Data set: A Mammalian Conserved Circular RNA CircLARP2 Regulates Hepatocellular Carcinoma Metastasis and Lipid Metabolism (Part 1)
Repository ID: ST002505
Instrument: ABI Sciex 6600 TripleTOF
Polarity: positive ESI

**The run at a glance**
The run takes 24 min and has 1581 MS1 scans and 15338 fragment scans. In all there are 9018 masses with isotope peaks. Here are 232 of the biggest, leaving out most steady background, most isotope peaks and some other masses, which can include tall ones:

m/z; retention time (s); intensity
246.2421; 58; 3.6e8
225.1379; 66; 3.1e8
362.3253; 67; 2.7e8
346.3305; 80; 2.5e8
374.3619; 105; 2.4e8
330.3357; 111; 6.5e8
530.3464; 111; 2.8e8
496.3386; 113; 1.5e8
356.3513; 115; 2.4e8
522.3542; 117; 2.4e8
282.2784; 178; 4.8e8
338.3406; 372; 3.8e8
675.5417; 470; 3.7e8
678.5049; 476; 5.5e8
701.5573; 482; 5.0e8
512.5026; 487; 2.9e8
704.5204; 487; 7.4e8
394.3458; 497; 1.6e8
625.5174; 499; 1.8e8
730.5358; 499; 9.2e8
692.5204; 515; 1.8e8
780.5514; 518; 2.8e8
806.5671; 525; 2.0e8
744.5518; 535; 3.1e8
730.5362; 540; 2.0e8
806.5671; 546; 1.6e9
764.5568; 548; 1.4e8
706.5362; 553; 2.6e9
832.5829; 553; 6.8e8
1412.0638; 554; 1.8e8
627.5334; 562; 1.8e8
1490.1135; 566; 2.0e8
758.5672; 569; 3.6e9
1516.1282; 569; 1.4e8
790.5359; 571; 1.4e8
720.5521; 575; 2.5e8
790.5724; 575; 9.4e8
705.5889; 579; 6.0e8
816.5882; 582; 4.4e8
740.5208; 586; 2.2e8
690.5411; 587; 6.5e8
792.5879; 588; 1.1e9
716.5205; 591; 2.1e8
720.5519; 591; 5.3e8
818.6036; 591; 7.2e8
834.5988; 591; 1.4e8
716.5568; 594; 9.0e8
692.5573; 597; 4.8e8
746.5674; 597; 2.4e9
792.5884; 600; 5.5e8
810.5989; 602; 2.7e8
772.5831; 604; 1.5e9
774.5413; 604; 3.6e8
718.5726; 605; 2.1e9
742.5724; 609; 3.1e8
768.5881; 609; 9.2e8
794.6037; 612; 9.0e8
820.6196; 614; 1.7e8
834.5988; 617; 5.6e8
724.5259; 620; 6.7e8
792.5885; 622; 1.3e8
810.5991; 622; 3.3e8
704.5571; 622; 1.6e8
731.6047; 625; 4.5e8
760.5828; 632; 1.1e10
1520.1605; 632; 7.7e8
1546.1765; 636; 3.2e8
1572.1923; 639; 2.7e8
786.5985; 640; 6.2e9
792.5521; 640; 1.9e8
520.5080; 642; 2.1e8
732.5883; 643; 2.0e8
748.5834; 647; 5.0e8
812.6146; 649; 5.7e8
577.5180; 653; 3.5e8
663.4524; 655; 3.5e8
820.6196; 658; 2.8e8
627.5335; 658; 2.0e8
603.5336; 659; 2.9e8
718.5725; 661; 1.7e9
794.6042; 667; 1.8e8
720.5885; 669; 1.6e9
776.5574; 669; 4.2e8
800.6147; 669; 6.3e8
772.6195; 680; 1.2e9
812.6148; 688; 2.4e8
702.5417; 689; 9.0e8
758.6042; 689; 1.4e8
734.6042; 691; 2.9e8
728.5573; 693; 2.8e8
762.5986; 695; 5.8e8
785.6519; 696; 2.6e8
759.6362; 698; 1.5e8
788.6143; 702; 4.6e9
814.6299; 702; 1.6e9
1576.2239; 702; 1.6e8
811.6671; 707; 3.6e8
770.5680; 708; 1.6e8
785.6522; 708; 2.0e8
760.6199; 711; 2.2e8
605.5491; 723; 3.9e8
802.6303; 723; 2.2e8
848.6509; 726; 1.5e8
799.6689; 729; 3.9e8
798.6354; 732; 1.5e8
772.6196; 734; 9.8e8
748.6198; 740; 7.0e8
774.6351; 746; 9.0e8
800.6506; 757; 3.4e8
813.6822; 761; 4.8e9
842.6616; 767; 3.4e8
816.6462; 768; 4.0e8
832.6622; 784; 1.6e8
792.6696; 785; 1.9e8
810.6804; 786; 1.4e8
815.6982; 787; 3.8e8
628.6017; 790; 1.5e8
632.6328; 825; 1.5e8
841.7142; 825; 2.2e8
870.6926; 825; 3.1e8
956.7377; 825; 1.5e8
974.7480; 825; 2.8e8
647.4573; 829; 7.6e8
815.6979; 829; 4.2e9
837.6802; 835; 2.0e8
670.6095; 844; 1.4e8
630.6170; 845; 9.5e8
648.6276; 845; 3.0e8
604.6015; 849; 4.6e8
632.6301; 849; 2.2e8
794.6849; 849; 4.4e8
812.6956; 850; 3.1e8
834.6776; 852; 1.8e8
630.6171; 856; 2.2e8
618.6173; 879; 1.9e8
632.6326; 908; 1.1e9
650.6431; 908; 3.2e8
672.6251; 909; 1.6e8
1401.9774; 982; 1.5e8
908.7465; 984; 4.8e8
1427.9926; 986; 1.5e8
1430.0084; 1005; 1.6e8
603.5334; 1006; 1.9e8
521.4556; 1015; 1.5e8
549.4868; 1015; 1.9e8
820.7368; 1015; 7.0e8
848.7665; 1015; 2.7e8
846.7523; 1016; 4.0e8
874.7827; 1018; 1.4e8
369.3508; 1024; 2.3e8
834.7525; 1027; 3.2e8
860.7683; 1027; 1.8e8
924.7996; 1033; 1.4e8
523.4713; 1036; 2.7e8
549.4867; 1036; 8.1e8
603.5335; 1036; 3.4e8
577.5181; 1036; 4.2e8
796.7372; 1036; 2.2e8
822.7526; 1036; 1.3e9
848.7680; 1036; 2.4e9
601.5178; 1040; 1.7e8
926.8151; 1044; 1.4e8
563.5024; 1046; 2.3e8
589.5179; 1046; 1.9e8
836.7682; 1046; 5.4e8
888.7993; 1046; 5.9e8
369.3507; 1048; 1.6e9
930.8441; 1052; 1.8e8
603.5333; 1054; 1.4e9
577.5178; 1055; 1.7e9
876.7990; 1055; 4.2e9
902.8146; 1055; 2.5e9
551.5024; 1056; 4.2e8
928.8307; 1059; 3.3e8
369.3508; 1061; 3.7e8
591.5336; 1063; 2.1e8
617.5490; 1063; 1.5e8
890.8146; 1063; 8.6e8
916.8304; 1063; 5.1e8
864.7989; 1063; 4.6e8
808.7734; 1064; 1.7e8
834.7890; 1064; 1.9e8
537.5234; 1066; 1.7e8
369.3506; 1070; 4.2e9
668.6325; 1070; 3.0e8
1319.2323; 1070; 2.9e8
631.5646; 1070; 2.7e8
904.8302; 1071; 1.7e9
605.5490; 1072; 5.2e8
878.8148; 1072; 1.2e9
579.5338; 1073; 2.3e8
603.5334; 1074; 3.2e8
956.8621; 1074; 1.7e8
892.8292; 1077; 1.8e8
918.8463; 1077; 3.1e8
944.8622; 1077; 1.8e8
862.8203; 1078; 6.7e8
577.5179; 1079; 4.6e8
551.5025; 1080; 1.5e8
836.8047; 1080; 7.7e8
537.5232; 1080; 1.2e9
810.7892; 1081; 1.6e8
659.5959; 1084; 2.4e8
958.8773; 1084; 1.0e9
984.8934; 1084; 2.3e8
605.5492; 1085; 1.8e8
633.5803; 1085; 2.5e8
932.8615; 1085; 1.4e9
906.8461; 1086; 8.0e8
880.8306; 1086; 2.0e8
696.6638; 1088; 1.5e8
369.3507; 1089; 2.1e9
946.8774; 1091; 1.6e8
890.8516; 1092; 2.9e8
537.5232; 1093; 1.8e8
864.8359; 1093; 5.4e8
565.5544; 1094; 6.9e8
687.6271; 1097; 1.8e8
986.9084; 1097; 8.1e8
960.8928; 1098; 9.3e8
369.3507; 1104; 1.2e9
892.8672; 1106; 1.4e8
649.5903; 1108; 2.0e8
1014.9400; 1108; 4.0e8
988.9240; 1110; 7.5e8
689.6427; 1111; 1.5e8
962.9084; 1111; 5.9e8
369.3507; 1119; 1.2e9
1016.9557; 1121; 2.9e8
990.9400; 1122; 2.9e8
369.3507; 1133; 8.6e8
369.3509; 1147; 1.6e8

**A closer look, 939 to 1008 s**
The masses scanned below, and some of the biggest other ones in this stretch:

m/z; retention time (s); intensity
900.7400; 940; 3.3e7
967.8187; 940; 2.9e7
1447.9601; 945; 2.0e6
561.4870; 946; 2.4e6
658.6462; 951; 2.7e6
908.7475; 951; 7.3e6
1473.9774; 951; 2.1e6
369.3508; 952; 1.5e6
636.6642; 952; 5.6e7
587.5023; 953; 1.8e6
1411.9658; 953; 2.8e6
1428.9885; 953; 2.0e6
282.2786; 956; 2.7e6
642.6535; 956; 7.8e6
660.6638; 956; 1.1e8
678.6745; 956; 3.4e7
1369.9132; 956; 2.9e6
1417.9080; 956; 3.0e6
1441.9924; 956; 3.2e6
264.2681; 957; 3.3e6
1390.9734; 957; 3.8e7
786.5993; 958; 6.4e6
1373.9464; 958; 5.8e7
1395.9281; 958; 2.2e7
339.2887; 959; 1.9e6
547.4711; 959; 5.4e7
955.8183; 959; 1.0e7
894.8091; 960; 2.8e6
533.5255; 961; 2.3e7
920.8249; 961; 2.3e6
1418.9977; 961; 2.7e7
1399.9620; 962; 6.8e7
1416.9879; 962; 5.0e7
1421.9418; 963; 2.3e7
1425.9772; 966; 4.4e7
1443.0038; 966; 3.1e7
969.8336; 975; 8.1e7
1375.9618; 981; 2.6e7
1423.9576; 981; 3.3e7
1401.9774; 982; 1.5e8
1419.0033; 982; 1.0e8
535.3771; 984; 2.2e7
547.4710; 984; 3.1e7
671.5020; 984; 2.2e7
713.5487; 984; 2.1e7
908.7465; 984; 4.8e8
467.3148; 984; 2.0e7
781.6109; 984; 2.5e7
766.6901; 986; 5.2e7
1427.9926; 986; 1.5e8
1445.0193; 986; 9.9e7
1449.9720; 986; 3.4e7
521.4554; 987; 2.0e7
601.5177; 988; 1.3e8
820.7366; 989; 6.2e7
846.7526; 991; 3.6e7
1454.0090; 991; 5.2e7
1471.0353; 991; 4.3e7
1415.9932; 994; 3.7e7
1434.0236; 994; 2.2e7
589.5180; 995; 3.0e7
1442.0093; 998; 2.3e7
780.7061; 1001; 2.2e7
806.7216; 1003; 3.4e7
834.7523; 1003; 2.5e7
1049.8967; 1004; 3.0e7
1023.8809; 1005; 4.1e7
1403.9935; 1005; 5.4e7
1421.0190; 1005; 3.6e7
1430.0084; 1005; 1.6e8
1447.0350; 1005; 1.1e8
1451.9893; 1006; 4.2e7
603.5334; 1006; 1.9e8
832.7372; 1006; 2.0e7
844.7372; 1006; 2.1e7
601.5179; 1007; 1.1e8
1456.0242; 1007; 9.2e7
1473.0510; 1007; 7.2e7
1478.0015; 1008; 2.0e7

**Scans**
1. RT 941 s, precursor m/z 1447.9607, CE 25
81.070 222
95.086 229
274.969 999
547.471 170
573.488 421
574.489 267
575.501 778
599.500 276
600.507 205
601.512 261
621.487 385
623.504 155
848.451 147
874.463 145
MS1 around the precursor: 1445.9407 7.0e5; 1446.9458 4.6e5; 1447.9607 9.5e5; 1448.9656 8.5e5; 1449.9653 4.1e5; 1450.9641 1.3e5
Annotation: Ion formula probably C81H141O17P2+. Another ion of the same compound would help confirm this. Much of the strong signal is not assigned to this ion.

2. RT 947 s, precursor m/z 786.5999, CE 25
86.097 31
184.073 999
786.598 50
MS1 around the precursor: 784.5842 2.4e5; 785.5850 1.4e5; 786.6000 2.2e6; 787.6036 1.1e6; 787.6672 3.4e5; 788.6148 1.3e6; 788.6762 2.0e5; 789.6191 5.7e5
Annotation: Composition C44H85NO8P+; not identified further. Likely class: Glycerophospholipids.
Peaks: m/z 786.598 C44H85NO8P+ precursor | m/z 184.073 C5H15NO4P+

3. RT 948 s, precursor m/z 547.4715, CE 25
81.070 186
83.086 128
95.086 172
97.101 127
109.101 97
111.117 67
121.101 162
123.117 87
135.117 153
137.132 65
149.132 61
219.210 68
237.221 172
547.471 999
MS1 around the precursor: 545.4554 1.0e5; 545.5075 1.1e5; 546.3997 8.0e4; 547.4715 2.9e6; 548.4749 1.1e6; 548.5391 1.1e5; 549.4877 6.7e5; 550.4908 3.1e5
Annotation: Composition C35H63O4+; not identified further. Likely class: Glycerolipids.
Peaks: m/z 547.471 C35H63O4+ precursor | m/z 237.221 C16H29O+ | m/z 219.210 C16H27+ | m/z 149.132 C11H17+ | m/z 137.132 C10H17+ | m/z 135.117 C10H15+ | m/z 123.117 C9H15+ | m/z 121.101 C9H13+ | m/z 111.117 C8H15+ | m/z 109.101 C8H13+ | m/z 97.101 C7H13+ | m/z 95.086 C7H11+ | m/z 83.086 C6H11+ | m/z 81.070 C6H9+

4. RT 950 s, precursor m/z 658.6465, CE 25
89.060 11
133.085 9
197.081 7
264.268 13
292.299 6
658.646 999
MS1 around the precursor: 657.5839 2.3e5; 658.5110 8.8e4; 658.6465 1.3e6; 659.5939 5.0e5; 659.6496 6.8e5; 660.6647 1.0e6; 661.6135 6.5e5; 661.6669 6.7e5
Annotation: Ion C42H85NNaO2+, likely [M+Na]+ of C42H85NO2; structure open. Another ion of the same compound would help confirm this.
Peaks: m/z 658.646 C42H85NNaO2+ precursor | m/z 292.299 C20H38N+

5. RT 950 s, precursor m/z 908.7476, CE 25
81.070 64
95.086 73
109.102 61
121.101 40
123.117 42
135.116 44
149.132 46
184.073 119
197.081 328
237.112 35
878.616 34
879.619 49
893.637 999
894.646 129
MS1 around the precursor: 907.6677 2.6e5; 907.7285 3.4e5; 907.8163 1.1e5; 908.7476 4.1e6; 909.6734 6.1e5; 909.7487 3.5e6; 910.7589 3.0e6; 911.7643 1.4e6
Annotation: Small ions: 109.102 C8H13+, 95.086 C7H11+, 81.070 C6H9+.

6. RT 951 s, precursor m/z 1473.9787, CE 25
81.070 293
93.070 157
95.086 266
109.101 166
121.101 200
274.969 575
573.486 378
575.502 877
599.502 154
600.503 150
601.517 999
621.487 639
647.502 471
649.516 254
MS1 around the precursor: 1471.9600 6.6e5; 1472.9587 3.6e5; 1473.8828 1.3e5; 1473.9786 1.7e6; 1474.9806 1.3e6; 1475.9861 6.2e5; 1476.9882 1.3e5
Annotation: Small ions: 121.101 C9H13+, 109.101 C8H13+, 95.086 C7H11+, 93.070 C7H9+, 81.070 C6H9+.

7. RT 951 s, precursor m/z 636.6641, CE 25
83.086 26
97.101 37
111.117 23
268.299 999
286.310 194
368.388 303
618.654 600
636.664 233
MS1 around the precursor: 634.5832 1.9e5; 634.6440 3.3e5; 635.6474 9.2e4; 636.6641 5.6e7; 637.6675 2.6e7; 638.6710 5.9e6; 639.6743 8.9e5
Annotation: [M+H]+ of C42H85NO2; a weak lead is N-[(2S,3R)-3-hydroxyoctadecan-2-yl]tetracosanamide, CCCCCCCCCCCCCCCCCCCCCCCC(=O)NC(C)C(O)CCCCCCCCCCCCCCC or something close to it.
Peaks: m/z 636.664 C42H86NO2+ precursor | m/z 618.654 C42H84NO+ (loss of H2O) | m/z 368.388 C24H50NO+ | m/z 286.310 C18H40NO+ | m/z 268.299 C18H38N+

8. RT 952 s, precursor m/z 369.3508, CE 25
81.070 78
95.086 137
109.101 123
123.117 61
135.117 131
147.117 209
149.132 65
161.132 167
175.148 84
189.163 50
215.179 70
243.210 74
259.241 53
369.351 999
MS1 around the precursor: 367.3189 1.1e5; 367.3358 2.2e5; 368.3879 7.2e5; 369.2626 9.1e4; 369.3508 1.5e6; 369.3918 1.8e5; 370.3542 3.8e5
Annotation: Composition C27H45+; not identified further. Likely class: Steroids and steroid derivatives.
Peaks: m/z 369.351 C27H45+ precursor | m/z 243.210 C18H27+ | m/z 215.179 C16H23+ | m/z 189.163 C14H21+ | m/z 175.148 C13H19+ | m/z 161.132 C12H17+ | m/z 149.132 C11H17+ | m/z 147.117 C11H15+ | m/z 135.117 C10H15+ | m/z 123.117 C9H15+ | m/z 109.101 C8H13+ | m/z 95.086 C7H11+ | m/z 81.070 C6H9+

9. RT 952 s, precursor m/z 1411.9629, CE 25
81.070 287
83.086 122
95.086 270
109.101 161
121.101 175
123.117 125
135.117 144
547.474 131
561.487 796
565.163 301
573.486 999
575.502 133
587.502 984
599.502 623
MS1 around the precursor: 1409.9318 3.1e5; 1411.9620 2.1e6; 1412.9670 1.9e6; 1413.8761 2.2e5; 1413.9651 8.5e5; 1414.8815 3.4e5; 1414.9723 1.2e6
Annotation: Small ions: 135.117 C10H15+, 123.117 C9H15+, 121.101 C9H13+, 109.101 C8H13+, 95.086 C7H11+, 83.086 C6H11+, 81.070 C6H9+.

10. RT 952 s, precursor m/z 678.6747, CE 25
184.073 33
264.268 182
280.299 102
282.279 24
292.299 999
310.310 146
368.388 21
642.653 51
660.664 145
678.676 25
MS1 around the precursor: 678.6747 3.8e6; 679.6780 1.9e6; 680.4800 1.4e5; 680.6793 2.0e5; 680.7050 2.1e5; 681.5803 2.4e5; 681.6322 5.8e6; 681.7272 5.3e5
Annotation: Ion C44H88NO3+, likely [M+H]+ of C44H87NO3; structure open. Likely class: Sphingolipids.
Peaks: m/z 678.676 C44H88NO3+ precursor | m/z 660.664 C44H86NO2+ (loss of H2O) | m/z 310.310 C20H40NO+ | m/z 292.299 C20H38N+ | m/z 280.299 C19H38N+ | m/z 264.268 C18H34N+

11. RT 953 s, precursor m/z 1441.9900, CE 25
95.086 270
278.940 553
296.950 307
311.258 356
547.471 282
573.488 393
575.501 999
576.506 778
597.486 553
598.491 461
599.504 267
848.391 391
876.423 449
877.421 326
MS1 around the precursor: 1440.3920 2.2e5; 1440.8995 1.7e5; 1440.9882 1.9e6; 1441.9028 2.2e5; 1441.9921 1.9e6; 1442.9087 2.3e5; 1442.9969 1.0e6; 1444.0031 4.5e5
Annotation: Ion formula probably C79H144NO17P2+. What was isolated is the M+1 isotope of that ion.

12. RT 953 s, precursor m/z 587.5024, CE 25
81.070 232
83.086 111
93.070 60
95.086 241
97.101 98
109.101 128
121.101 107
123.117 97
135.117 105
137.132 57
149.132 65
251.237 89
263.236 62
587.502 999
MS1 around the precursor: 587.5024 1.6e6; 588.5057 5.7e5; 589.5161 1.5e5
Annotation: Composition C38H67O4+; not identified further. Likely class: Glycerolipids.
Peaks: m/z 587.502 C38H67O4+ precursor | m/z 263.236 C18H31O+ | m/z 251.237 C17H31O+ | m/z 149.132 C11H17+ | m/z 137.132 C10H17+ | m/z 135.117 C10H15+ | m/z 123.117 C9H15+ | m/z 121.101 C9H13+ | m/z 109.101 C8H13+ | m/z 97.101 C7H13+ | m/z 95.086 C7H11+ | m/z 93.070 C7H9+ | m/z 83.086 C6H11+ | m/z 81.070 C6H9+

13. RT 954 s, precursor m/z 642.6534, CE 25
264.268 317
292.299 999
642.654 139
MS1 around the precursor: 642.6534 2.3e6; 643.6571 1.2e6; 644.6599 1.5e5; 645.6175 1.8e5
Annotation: Elutes with scan 10, and together they fit one molecule, C44H87NO3, as [M+H]+ there and [M+H-2H2O]+ here. The ion is then C44H84NO+.

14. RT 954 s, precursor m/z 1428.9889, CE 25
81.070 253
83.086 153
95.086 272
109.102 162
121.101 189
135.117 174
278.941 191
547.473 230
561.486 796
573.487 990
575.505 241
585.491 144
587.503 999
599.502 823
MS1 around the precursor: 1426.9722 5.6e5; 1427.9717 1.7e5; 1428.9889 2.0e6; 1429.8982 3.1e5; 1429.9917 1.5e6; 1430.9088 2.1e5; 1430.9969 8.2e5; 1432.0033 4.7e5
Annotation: Small ions: 135.117 C10H15+, 121.101 C9H13+, 95.086 C7H11+, 81.070 C6H9+.

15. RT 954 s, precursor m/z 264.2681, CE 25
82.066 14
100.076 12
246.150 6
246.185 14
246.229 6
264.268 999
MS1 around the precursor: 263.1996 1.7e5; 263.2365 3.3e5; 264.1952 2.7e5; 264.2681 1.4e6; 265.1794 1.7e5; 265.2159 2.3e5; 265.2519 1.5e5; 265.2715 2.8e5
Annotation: Composition C18H34N+; not identified further. This scan alone may not settle the call.

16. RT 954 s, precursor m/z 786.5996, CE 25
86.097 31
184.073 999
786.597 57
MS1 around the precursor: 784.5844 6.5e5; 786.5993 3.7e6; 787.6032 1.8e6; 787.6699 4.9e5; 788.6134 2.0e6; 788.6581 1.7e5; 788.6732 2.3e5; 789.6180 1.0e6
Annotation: Composition C44H85NO8P+; not identified further. Likely class: Glycerophospholipids.
Peaks: m/z 786.597 C44H85NO8P+ precursor | m/z 184.073 C5H15NO4P+

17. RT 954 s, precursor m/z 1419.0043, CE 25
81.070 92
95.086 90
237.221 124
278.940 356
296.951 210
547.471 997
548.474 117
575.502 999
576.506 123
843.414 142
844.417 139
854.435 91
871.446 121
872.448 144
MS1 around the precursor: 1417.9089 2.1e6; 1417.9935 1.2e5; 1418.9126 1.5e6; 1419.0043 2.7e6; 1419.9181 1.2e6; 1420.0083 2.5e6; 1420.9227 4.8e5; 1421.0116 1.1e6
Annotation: Small ions: 95.086 C7H11+, 81.070 C6H9+.

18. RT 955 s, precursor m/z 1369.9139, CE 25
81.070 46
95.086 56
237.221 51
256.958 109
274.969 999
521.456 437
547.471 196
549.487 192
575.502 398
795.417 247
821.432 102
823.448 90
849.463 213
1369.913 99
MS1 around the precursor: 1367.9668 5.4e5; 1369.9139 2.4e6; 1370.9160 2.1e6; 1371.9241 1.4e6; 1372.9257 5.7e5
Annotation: Ion formula probably C73H136NaO17P2+. Much of the strong signal is not assigned to this ion.

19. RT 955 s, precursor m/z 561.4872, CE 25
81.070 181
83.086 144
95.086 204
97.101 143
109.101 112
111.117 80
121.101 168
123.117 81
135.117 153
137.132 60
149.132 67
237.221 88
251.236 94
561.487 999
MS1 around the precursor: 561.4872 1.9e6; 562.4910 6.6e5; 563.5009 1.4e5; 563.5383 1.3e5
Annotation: Composition C36H65O4+; not identified further. Likely class: Glycerolipids.
Peaks: m/z 561.487 C36H65O4+ precursor | m/z 251.236 C17H31O+ | m/z 237.221 C16H29O+ | m/z 149.132 C11H17+ | m/z 137.132 C10H17+ | m/z 135.117 C10H15+ | m/z 123.117 C9H15+ | m/z 121.101 C9H13+ | m/z 111.117 C8H15+ | m/z 109.101 C8H13+ | m/z 97.101 C7H13+ | m/z 95.086 C7H11+ | m/z 83.086 C6H11+ | m/z 81.070 C6H9+

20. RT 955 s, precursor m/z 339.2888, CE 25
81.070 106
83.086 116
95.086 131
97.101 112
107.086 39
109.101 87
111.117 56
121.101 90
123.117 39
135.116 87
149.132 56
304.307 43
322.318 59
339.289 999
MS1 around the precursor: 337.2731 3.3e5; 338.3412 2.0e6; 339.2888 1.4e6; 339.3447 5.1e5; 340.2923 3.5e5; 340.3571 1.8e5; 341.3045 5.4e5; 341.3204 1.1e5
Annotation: Composition C21H39O3+; not identified further. Likely class: Glycerolipids. Possibly formed in the source.
Peaks: m/z 339.289 C21H39O3+ precursor | m/z 149.132 C11H17+ | m/z 135.116 C10H15+ | m/z 123.117 C9H15+ | m/z 121.101 C9H13+ | m/z 111.117 C8H15+ | m/z 109.101 C8H13+ | m/z 107.086 C8H11+ | m/z 97.101 C7H13+ | m/z 95.086 C7H11+ | m/z 83.086 C6H11+ | m/z 81.070 C6H9+

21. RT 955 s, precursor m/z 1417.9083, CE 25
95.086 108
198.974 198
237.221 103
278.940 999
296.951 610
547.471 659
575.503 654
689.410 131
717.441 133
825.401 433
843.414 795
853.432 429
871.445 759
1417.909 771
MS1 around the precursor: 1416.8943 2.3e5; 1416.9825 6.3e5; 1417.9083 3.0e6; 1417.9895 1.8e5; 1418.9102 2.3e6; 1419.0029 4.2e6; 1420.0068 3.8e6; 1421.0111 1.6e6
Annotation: Ion formula probably C77H136NaO17P2+. Much of the strong signal is not assigned to this ion.

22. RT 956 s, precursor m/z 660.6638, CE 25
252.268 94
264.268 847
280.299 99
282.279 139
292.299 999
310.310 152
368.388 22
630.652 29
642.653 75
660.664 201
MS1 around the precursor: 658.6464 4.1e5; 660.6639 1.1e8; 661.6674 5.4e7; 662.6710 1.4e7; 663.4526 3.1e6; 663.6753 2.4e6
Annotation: Elutes with scan 10, and the two masses fit one molecule, C44H87NO3, as [M+H]+ there and [M+H-H2O]+ here. So this ion is probably C44H86NO2+.
Peaks: m/z 660.664 C44H86NO2+ precursor | m/z 642.653 C44H84NO+ (loss of H2O) | m/z 310.310 C20H40NO+ | m/z 282.279 C18H36NO+ | m/z 280.299 C19H38N+ | m/z 264.268 C18H34N+ | m/z 252.268 C17H34N+

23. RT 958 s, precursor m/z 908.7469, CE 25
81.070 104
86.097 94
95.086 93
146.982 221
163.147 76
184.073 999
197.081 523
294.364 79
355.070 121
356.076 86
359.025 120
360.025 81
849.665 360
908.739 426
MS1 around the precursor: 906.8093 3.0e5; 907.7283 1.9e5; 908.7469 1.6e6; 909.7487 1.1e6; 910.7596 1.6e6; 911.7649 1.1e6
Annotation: Small ions: 95.086 C7H11+, 86.097 C5H12N+, 81.070 C6H9+.

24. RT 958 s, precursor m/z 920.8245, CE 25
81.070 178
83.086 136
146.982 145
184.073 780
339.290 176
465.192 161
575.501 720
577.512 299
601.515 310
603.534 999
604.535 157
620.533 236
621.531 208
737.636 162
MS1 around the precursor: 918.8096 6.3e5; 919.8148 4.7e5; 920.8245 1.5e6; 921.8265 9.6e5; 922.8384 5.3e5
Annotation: Small ions: 83.086 C6H11+, 81.070 C6H9+.

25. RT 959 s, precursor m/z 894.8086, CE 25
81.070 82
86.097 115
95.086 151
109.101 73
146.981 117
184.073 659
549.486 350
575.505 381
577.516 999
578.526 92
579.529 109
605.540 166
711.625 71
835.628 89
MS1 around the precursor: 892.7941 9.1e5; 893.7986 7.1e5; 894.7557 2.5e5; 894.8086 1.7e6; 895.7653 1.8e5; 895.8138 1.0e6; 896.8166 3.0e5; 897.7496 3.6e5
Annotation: Small ions: 109.101 C8H13+, 95.086 C7H11+, 86.097 C5H12N+, 81.070 C6H9+.

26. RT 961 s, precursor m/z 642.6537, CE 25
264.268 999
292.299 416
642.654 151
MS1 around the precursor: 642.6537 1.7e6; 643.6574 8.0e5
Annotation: Appears at about the same time as scan 10, and together they fit one molecule, C44H87NO3, as [M+H]+ there and [M+H-2H2O]+ here. Tentatively the lipid Cer 44:1;O2 (C44H87NO3, [M+H-2H2O]+). Another ion of the same compound would help confirm this.
Peaks: m/z 642.654 C44H84NO+ precursor | m/z 264.268 C18H34N+

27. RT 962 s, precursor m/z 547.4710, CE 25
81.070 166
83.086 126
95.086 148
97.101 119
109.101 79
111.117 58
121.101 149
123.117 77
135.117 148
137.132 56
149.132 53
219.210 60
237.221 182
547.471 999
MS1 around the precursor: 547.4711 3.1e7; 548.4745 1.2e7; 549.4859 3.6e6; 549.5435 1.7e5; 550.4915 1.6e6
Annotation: Ion formula probably C35H63O4+.
Peaks: m/z 547.471 C35H63O4+ precursor | m/z 237.221 C16H29O+ | m/z 219.210 C16H27+ | m/z 149.132 C11H17+ | m/z 137.132 C10H17+ | m/z 135.117 C10H15+ | m/z 123.117 C9H15+ | m/z 121.101 C9H13+ | m/z 111.117 C8H15+ | m/z 109.101 C8H13+ | m/z 97.101 C7H13+ | m/z 95.086 C7H11+ | m/z 83.086 C6H11+ | m/z 81.070 C6H9+

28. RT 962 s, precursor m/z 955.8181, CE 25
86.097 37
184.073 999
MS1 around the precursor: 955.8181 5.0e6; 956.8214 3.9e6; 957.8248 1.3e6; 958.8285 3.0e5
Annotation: Ion C56H112N2O7P+, likely [M+NH4]+ of C56H108NO7P; structure open.
Peaks: m/z 184.073 C5H15NO4P+

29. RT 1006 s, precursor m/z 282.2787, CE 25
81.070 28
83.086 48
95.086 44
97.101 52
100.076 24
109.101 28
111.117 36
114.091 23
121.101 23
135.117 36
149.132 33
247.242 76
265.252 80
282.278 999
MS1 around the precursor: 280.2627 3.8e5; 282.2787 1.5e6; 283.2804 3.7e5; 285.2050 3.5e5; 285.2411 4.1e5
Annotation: Composition C18H36NO+; not identified further. Likely class: Fatty Acyls. Possibly formed in the source.
Peaks: m/z 282.278 C18H36NO+ precursor | m/z 265.252 C18H33O+ (loss of NH3) | m/z 247.242 C18H31+ (loss of H2O + NH3) | m/z 149.132 C11H17+ | m/z 135.117 C10H15+ | m/z 121.101 C9H13+ | m/z 114.091 C6H12NO+ | m/z 111.117 C8H15+ | m/z 109.101 C8H13+ | m/z 100.076 C5H10NO+ | m/z 97.101 C7H13+ | m/z 95.086 C7H11+ | m/z 83.086 C6H11+ | m/z 81.070 C6H9+

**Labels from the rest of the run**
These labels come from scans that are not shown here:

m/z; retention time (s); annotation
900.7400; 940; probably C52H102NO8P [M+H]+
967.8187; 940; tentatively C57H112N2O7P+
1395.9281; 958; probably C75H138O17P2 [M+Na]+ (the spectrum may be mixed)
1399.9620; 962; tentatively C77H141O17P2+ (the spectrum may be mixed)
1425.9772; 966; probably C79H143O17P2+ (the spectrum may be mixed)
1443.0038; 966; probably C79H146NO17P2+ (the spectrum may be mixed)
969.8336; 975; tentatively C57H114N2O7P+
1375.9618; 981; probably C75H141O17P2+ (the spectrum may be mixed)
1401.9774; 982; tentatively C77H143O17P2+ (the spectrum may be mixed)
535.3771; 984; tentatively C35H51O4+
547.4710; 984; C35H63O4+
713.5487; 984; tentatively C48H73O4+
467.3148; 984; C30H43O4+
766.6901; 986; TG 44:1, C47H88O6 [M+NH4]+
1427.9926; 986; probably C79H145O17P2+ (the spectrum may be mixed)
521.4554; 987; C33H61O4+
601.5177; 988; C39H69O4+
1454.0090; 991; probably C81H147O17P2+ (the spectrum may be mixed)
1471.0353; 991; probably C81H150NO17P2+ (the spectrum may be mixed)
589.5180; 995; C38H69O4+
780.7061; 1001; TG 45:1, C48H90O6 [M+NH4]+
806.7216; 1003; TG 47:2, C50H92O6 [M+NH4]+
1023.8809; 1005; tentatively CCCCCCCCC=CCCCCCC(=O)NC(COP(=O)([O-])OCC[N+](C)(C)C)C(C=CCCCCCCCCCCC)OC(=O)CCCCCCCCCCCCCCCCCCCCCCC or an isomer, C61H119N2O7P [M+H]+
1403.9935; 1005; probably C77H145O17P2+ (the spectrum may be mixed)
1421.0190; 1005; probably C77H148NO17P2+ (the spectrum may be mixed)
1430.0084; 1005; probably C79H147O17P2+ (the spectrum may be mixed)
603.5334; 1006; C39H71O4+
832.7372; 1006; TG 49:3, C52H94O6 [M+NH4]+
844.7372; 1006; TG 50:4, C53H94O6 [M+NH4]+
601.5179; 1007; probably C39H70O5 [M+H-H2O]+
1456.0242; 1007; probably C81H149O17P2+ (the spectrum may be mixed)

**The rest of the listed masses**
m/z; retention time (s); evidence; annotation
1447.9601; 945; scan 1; tentatively C81H141O17P2+ (the spectrum may be mixed)
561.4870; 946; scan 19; C36H65O4+
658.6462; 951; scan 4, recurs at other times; probably C42H85NO2 [M+Na]+ (perhaps background, or a peak's tail)
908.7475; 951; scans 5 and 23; not assigned
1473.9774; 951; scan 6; not assigned
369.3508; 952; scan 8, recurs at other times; C27H45+ (perhaps background, or a peak's tail)
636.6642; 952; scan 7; tentatively N-[(2S,3R)-3-hydroxyoctadecan-2-yl]tetracosanamide or an isomer, C42H85NO2 [M+H]+
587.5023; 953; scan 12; C38H67O4+
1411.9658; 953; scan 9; not assigned
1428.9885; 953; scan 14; not assigned
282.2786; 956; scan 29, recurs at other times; C18H36NO+ (perhaps background, or a peak's tail)
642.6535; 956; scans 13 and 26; tentatively Cer 44:1;O2, C44H87NO3 [M+H-2H2O]+
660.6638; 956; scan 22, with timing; probably [M+H-H2O]+ of the molecule that gives 642.6535 (tentatively Cer 44:1;O2)
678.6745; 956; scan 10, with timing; probably [M+H]+ of the molecule that gives 642.6535 (tentatively Cer 44:1;O2)
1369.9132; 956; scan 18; tentatively C73H136NaO17P2+ (the spectrum may be mixed)
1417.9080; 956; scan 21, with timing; tentatively C77H136NaO17P2+ (the spectrum may be mixed), though it may just be [M+2Na-H]+ of the molecule that gives 1395.9281 (C75H138O17P2)
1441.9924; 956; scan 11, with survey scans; probably an isotope peak of 1440.9886
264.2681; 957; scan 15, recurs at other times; probably C18H34N+ (perhaps background, or a peak's tail)
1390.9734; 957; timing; probably [M+NH4]+ of the molecule that gives 1395.9281 (C75H138O17P2)
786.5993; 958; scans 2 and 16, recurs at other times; C44H85NO8P+ (perhaps background, or a peak's tail)
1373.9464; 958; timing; probably [M+H]+ of the molecule that gives 1395.9281 (C75H138O17P2)
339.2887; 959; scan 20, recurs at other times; C21H39O3+ (perhaps background, or a peak's tail)
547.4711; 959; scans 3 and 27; C35H63O4+
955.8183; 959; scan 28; probably C56H108NO7P [M+NH4]+
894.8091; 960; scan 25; not assigned
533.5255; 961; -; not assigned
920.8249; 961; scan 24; not assigned
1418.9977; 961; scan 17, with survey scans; probably an isotope peak of 1416.9879
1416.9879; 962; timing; probably [M+NH4]+ of the molecule that gives 1399.9620 (tentatively C77H140O17P2)
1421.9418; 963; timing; probably [M+Na]+ of the molecule that gives 1399.9620 (tentatively C77H140O17P2)
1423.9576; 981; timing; probably [M+Na]+ of the molecule that gives 1401.9774 (tentatively C77H142O17P2)
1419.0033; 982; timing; probably [M+NH4]+ of the molecule that gives 1401.9774 (tentatively C77H142O17P2)
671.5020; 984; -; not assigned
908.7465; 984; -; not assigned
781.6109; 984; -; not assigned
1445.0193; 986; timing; probably [M+NH4]+ of the molecule that gives 1427.9926 (C79H144O17P2)
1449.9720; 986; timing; probably [M+Na]+ of the molecule that gives 1427.9926 (C79H144O17P2)
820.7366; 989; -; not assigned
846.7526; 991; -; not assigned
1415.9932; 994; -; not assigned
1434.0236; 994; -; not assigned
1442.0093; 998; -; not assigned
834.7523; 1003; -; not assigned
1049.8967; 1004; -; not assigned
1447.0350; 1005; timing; probably [M+NH4]+ of the molecule that gives 1430.0084 (C79H146O17P2)
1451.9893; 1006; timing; probably [M+Na]+ of the molecule that gives 1430.0084 (C79H146O17P2)
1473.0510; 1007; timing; probably [M+NH4]+ of the molecule that gives 1456.0242 (C81H148O17P2)
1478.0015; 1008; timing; probably [M+Na]+ of the molecule that gives 1456.0242 (C81H148O17P2)

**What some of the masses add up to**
- At 956 s, 3 masses probably come from one molecule, tentatively Cer 44:1;O2 (C44H87NO3): 642.6535 [M+H-2H2O]+, 678.6745 [M+H]+ and 660.6638 [M+H-H2O]+.
- At 958 s, 3 masses probably come from one molecule, C75H138O17P2: 1395.9281 [M+Na]+, 1373.9464 [M+H]+ and 1390.9734 [M+NH4]+.
- At 962 s, 3 masses probably come from one molecule, C77H140O17P2: 1399.9620 [M+H]+, 1421.9418 [M+Na]+ and 1416.9879 [M+NH4]+.
- At 982 s, 3 masses probably come from one molecule, C77H142O17P2: 1401.9774 [M+H]+, 1423.9576 [M+Na]+ and 1419.0033 [M+NH4]+.
- At 986 s, 3 masses probably come from one molecule, C79H144O17P2: 1427.9926 [M+H]+, 1449.9720 [M+Na]+ and 1445.0193 [M+NH4]+.
- At 1005 s, 3 masses probably come from one molecule, C79H146O17P2: 1430.0084 [M+H]+, 1451.9893 [M+Na]+ and 1447.0350 [M+NH4]+.
- At 1007 s, 3 masses probably come from one molecule, C81H148O17P2: 1456.0242 [M+H]+, 1478.0015 [M+Na]+ and 1473.0510 [M+NH4]+.